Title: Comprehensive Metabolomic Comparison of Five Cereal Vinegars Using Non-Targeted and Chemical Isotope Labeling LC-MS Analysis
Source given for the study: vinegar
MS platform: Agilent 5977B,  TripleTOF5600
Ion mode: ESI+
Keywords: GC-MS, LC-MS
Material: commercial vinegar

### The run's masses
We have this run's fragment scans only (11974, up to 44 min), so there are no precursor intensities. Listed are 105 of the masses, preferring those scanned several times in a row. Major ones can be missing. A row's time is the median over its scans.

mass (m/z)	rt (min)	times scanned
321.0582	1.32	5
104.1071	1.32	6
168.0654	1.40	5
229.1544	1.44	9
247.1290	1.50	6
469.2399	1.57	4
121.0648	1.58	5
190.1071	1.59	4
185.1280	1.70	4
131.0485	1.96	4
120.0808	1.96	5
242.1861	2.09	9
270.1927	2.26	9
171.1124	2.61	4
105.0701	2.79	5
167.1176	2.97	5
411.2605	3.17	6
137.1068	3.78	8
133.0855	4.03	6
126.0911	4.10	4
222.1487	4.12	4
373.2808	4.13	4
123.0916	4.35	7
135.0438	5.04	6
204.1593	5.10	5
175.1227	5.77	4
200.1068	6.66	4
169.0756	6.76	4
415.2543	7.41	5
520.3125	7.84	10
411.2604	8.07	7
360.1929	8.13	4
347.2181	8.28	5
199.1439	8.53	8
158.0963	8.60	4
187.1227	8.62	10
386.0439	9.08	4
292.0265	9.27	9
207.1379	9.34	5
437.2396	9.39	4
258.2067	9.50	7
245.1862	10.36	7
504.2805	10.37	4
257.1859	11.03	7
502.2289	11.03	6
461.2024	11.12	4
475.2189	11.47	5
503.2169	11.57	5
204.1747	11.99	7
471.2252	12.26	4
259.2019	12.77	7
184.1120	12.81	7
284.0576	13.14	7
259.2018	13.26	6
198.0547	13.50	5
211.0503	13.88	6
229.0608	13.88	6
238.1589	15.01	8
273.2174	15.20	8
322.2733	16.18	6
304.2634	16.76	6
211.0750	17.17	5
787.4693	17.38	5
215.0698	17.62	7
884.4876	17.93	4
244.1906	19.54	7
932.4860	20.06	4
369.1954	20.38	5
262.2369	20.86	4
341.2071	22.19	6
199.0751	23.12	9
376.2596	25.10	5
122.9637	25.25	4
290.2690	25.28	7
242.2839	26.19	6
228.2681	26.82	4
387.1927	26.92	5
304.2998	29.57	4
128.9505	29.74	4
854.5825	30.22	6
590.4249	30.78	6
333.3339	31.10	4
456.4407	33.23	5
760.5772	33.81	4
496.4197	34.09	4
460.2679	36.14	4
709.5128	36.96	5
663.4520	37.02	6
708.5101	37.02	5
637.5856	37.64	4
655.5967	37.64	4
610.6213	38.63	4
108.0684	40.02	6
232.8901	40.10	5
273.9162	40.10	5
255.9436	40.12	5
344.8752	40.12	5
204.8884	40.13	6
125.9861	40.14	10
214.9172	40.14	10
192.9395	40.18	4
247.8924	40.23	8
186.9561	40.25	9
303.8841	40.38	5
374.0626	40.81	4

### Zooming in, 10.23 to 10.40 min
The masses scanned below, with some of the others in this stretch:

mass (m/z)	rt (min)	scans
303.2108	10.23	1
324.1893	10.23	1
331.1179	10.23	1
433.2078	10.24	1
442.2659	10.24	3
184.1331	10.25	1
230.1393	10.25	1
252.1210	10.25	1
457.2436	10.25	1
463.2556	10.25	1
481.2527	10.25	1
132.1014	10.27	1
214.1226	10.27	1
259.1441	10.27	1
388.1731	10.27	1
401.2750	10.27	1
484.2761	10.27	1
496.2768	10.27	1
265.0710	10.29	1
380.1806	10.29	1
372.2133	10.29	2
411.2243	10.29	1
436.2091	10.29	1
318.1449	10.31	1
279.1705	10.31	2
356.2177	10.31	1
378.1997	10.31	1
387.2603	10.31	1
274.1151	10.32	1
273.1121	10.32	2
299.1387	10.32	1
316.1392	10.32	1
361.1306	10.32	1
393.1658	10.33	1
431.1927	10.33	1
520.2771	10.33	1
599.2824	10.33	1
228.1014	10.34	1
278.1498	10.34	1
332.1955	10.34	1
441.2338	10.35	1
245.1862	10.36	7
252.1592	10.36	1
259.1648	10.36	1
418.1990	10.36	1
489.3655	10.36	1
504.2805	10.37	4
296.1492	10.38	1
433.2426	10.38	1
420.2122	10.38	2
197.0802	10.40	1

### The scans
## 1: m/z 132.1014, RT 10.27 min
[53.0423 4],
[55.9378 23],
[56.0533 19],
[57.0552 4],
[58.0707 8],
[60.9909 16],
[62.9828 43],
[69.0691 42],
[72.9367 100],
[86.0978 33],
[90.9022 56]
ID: Ion formula C6H14NO2+; adduct and structure open. Much of the strong signal is not assigned to this ion.

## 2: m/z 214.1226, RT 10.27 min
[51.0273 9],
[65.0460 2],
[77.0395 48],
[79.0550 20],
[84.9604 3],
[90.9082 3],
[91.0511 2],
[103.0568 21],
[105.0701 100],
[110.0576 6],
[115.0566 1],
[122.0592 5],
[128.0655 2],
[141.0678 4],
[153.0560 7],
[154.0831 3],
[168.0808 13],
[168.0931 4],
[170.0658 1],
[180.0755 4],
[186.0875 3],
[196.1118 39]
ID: Likely formula C14H15NO ([M+H]+, ion C14H16NO+).
Fragment ions: 77.0395 C6H5+; 79.0550 C6H7+; 105.0701 C8H9+; 122.0592 C7H8NO+ (loss of C7H8); 168.0808 C12H10N+ (loss of C2H6O); 196.1118 C14H14N+ (loss of H2O)

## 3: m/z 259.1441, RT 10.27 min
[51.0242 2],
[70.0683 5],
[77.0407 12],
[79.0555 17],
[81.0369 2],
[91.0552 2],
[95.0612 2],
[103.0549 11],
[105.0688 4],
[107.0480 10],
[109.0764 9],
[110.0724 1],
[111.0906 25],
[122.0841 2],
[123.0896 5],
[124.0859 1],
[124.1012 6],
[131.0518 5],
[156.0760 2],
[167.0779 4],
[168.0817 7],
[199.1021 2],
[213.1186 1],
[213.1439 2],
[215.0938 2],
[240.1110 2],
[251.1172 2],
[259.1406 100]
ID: Losses from the precursor: C3H9NO2 to 168.0817. Low-mass fragments fit 109.0764 C6H9N2+, 103.0549 C8H7+, 95.0612 C5H7N2+, 91.0552 C7H7+.

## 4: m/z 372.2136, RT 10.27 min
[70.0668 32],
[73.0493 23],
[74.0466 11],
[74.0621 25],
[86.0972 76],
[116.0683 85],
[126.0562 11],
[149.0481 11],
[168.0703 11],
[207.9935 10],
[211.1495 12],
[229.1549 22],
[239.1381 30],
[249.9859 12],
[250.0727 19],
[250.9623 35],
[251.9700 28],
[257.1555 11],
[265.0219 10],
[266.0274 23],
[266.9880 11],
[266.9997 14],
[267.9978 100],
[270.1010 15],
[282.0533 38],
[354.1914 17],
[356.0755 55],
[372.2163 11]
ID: Ion formula probably C17H30N3O6+. This scan alone may not settle the call. Much of the strong signal is not assigned to this ion.

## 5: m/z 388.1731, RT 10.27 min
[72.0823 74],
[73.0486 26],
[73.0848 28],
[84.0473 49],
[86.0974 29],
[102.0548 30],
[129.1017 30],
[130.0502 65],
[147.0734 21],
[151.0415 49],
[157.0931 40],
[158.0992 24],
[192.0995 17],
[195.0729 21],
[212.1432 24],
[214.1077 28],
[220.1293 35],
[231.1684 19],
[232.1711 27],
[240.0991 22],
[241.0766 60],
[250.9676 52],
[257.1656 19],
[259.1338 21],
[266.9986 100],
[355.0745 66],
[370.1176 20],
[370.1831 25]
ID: Losses from the precursor: C6H8O6 to 212.1432. Low-mass fragments fit 130.0502 C5H8NO3+, 102.0548 C4H8NO2+, 86.0974 C5H12N+. Possible markers: 86.0974 (leucine or isoleucine immonium).

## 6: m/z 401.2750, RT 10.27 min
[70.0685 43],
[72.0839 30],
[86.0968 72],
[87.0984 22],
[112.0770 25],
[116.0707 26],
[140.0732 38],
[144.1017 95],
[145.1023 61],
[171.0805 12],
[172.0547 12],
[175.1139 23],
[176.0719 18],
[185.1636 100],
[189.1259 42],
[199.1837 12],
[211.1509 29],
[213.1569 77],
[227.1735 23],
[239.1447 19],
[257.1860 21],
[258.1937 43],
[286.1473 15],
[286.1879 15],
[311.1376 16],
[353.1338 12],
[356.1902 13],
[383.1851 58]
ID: Low-mass fragments fit 145.1023 C11H13+, 116.0707 C5H10NO2+, 112.0770 C6H10NO+, 86.0968 C5H12N+. Possible markers: 86.0968 (leucine or isoleucine immonium).

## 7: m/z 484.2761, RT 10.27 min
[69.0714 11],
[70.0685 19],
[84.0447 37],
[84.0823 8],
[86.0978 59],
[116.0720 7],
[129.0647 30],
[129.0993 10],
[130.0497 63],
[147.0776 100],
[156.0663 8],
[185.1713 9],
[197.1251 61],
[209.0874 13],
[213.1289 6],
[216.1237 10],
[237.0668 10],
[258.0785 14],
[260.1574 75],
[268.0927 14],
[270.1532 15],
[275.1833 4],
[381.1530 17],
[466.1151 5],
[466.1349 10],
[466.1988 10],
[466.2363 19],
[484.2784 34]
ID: Ion formula probably C22H38N5O7+.
Fragment ions: 84.0447 C4H6NO+; 130.0497 C5H8NO3+; 147.0776 C5H11N2O3+; 156.0663 C7H10NO3+; 197.1251 C5H17N4O4+; 209.0874 C5H13N4O5+; 213.1289 C15H17O+; 237.0668 C14H9N2O2+; 258.0785 C15H8N5+; 268.0927 C11H14N3O5+; 381.1530 C17H23N3O7+•; 484.2784 C22H38N5O7+ (precursor)

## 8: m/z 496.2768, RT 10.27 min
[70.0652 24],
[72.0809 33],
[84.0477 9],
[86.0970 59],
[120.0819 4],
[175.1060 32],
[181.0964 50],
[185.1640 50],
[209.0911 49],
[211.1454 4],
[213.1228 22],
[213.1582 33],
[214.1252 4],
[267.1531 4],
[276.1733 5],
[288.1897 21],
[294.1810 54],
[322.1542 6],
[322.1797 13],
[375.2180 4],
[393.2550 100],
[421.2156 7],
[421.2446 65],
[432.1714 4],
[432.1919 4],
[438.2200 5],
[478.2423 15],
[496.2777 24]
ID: Losses from the precursor: C2H5NO2 to 421.2446. Low-mass fragments fit 86.0970 C5H12N+, 72.0809 C4H10N+, 70.0652 C4H8N+. Possible markers: 86.0970 (leucine or isoleucine immonium), 70.0652 (proline immonium).

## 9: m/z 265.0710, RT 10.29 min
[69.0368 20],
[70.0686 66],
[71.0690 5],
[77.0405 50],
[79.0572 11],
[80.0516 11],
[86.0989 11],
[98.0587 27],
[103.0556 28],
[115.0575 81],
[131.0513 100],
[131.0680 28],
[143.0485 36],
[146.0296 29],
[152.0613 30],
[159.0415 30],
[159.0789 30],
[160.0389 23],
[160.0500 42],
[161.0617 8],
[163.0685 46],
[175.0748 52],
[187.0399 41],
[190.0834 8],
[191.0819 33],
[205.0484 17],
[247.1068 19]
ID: Ion formula probably C13H13O6+. Much of the strong signal is not assigned to this ion.

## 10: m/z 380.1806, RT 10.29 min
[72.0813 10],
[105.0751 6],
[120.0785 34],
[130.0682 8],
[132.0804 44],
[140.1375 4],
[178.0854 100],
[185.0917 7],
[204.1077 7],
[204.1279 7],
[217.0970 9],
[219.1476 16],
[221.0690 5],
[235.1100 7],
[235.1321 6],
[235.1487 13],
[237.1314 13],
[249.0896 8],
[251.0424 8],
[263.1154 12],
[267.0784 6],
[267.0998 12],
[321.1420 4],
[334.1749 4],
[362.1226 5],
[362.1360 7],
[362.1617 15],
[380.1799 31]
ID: Low-mass fragments fit 132.0804 C9H10N+, 72.0813 C4H10N+. Tentative formulas, best first: C18H26N3O6+, score 0.43.

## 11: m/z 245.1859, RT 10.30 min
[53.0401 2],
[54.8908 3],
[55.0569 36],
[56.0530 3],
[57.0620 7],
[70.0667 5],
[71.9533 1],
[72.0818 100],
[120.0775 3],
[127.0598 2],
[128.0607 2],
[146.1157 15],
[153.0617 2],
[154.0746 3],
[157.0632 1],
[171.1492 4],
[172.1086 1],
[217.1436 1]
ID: Ion formula probably C12H25N2O3+. The call may need more than this one scan.
Fragment ions: 72.0818 C4H10N+

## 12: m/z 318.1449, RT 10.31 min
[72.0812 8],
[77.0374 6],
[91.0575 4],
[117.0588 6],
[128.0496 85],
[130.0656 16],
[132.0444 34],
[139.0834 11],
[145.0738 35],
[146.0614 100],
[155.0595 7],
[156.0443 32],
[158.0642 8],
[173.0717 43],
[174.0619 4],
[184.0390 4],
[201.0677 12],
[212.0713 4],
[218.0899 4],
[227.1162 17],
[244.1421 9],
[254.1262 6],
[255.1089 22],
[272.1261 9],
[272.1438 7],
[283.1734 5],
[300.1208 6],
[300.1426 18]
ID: Likely formula C16H19N3O4 ([M+H]+, ion C16H20N3O4+).
Fragment ions: 72.0812 C4H10N+; 128.0496 C9H6N+; 130.0656 C9H8N+; 132.0444 C8H6NO+; 155.0595 C10H7N2+; 156.0443 C10H6NO+; 173.0717 C10H9N2O+; 184.0390 C11H6NO2+; 212.0713 C13H10NO2+; 227.1162 C11H17NO4+•

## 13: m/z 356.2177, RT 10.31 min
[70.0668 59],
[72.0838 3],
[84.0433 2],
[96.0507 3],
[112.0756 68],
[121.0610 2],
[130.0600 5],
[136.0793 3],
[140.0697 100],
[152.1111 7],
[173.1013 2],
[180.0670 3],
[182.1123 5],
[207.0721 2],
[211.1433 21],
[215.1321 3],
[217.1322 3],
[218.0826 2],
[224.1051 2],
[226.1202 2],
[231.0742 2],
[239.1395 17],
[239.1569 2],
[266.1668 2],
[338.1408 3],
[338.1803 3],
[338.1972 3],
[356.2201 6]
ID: Likely formula C17H29N3O5 ([M+H]+, ion C17H30N3O5+).
Structure candidates for C17H29N3O5 [M+H]+, most likely first: CC(=O)N1CCCC1C(=O)NC(C(=O)NC(C(=O)O)C(C)C)C(C)C (in silico) (0.15); none of these (0.85)
Fragment ions: 112.0756 C6H10NO+; 140.0697 C7H10NO2+; 211.1433 C11H19N2O2+; 239.1395 C12H19N2O3+; 356.2201 C17H30N3O5+ (precursor)

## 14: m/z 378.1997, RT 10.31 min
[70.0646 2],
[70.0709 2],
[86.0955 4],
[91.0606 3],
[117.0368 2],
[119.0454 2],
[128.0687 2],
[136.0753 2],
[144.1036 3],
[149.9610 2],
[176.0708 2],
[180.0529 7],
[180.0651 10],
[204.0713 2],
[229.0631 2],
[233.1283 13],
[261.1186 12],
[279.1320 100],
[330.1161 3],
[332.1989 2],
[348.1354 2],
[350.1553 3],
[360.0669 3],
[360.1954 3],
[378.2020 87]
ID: Likely formula C17H29N3O5 ([M+Na]+, ion C17H29N3NaO5+). This ion alone may not settle the call.
Fragment ions: 180.0651 C9H10NO3+; 233.1283 C13H17N2O2+; 279.1320 C12H20N2NaO4+ (loss of C5H9NO); 378.2020 C17H29N3NaO5+ (precursor)

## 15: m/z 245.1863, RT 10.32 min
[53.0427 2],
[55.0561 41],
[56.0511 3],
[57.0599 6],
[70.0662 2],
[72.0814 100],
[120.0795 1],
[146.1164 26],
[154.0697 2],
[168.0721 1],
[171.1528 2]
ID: Ion formula probably C12H25N2O3+. The call may need more than this one scan.
Fragment ions: 72.0814 C4H10N+

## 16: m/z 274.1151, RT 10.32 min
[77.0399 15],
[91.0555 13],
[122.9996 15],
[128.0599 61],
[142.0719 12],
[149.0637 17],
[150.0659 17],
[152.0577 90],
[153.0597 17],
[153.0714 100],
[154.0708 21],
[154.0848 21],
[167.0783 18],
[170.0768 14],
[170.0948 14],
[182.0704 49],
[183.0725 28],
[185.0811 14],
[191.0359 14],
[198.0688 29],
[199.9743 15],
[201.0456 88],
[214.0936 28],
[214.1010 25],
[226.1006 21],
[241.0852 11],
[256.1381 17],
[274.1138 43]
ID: Ion formula C16H17O4+; adduct and structure open. What was isolated is the M+1 isotope of that ion.

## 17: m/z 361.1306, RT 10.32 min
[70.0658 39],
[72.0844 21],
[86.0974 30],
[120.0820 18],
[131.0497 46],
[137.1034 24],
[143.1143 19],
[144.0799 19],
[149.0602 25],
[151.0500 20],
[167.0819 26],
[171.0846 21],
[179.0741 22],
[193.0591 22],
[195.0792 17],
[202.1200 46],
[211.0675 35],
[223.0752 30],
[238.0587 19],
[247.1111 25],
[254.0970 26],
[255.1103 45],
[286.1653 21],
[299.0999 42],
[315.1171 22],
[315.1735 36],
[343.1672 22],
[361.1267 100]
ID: Low-mass fragments fit 120.0820 C8H10N+, 86.0974 C5H12N+, 70.0658 C4H8N+. Possible markers: 120.0820 (phenylalanine immonium), 86.0974 (leucine or isoleucine immonium), 70.0658 (proline immonium).

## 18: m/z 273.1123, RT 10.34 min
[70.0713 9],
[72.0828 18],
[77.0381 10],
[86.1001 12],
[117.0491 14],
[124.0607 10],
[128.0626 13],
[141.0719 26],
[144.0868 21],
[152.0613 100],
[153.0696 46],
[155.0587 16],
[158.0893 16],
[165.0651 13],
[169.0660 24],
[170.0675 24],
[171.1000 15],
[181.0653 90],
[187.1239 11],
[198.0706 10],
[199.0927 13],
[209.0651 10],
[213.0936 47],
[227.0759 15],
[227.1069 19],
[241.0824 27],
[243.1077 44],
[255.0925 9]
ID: Likely formula C16H16O4 ([M+H]+, ion C16H17O4+).

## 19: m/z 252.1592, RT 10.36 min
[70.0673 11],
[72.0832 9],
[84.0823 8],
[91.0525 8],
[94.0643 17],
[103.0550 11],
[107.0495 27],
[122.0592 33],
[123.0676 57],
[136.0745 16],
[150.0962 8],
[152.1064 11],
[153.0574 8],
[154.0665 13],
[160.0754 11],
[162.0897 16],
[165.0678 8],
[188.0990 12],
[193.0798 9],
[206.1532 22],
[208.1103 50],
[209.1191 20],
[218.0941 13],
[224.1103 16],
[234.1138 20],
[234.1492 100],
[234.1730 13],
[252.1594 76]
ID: Likely formula C14H21NO3 ([M+H]+, ion C14H22NO3+).
Structure candidates for C14H21NO3 [M+H]+, most likely first: 8-(5-hydroxy-6-methyl-2-pyridinyl)octanoic acid, Cc1nc(CCCCCCCC(=O)O)ccc1O (0.13); none of these (0.87)
Fragment ions: 94.0643 C6H8N+; 103.0550 C8H7+; 107.0495 C7H7O+; 122.0592 C7H8NO+; 123.0676 C7H9NO+•; 152.1064 C9H14NO+; 154.0665 C11H8N+; 206.1532 C13H20NO+ (loss of CH2O2); 208.1103 C12H16O3+•; 234.1492 C14H20NO2+ (loss of H2O); 252.1594 C14H22NO3+ (precursor)

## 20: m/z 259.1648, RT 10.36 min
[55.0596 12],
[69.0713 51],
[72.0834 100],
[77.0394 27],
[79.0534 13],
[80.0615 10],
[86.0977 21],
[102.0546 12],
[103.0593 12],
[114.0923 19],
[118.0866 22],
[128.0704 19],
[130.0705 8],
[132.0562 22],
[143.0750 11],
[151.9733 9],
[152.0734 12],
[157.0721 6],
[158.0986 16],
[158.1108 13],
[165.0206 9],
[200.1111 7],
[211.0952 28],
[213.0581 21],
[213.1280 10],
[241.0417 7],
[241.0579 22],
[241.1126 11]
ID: Ion formula probably C12H23N2O4+.

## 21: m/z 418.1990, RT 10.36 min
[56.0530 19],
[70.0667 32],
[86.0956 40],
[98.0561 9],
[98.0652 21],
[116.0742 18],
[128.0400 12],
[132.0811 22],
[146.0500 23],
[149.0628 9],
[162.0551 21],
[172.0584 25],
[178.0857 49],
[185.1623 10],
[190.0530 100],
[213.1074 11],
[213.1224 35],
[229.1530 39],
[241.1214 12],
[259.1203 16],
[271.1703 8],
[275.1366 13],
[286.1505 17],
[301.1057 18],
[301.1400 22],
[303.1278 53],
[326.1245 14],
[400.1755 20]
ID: Low-mass fragments fit 132.0811 C9H10N+, 86.0956 C5H12N+. Possible markers: 86.0956 (leucine or isoleucine immonium).

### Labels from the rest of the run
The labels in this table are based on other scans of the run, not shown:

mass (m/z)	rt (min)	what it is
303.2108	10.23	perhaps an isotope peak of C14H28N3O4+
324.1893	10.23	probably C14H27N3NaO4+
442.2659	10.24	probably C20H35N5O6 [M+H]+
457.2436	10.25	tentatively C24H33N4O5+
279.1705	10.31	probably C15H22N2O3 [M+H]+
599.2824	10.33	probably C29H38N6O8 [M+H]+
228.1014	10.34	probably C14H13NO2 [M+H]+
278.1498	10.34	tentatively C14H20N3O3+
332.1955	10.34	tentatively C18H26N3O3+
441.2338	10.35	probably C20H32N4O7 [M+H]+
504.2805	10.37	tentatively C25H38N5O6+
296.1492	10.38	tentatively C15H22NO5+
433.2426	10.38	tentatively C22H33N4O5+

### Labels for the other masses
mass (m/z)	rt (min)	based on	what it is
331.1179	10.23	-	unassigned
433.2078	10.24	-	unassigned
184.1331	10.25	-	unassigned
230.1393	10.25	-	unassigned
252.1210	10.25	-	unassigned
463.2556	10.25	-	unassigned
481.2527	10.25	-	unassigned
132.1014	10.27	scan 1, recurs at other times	probably C6H14NO2+ (the spectrum may be mixed) (perhaps background, or a peak's tail)
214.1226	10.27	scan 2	probably C14H15NO [M+H]+
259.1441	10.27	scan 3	unassigned
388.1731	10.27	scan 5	unassigned
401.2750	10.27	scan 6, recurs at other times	unassigned (perhaps background, or a peak's tail)
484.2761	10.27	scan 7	tentatively C22H38N5O7+
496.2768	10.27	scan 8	unassigned
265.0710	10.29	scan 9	tentatively C13H13O6+ (the spectrum may be mixed)
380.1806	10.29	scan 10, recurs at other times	unassigned (perhaps background, or a peak's tail)
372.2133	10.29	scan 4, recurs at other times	tentatively C17H30N3O6+ (the spectrum may be mixed) (perhaps background, or a peak's tail)
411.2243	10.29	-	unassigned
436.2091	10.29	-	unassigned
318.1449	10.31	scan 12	probably C16H19N3O4 [M+H]+
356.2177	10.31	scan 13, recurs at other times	probably C17H29N3O5 [M+H]+ (perhaps background, or a peak's tail)
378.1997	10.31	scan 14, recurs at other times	probably C17H29N3O5 [M+Na]+ (perhaps background, or a peak's tail)
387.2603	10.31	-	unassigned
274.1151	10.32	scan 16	perhaps an isotope peak of C16H17O4+
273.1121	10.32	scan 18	probably C16H16O4 [M+H]+
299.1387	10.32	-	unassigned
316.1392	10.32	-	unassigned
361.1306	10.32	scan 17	unassigned
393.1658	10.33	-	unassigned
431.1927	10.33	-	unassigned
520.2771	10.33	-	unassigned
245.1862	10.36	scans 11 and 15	tentatively C12H25N2O3+
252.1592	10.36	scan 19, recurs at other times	probably C14H21NO3 [M+H]+ (perhaps background, or a peak's tail)
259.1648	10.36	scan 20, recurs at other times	tentatively C12H23N2O4+ (perhaps background, or a peak's tail)
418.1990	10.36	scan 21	unassigned
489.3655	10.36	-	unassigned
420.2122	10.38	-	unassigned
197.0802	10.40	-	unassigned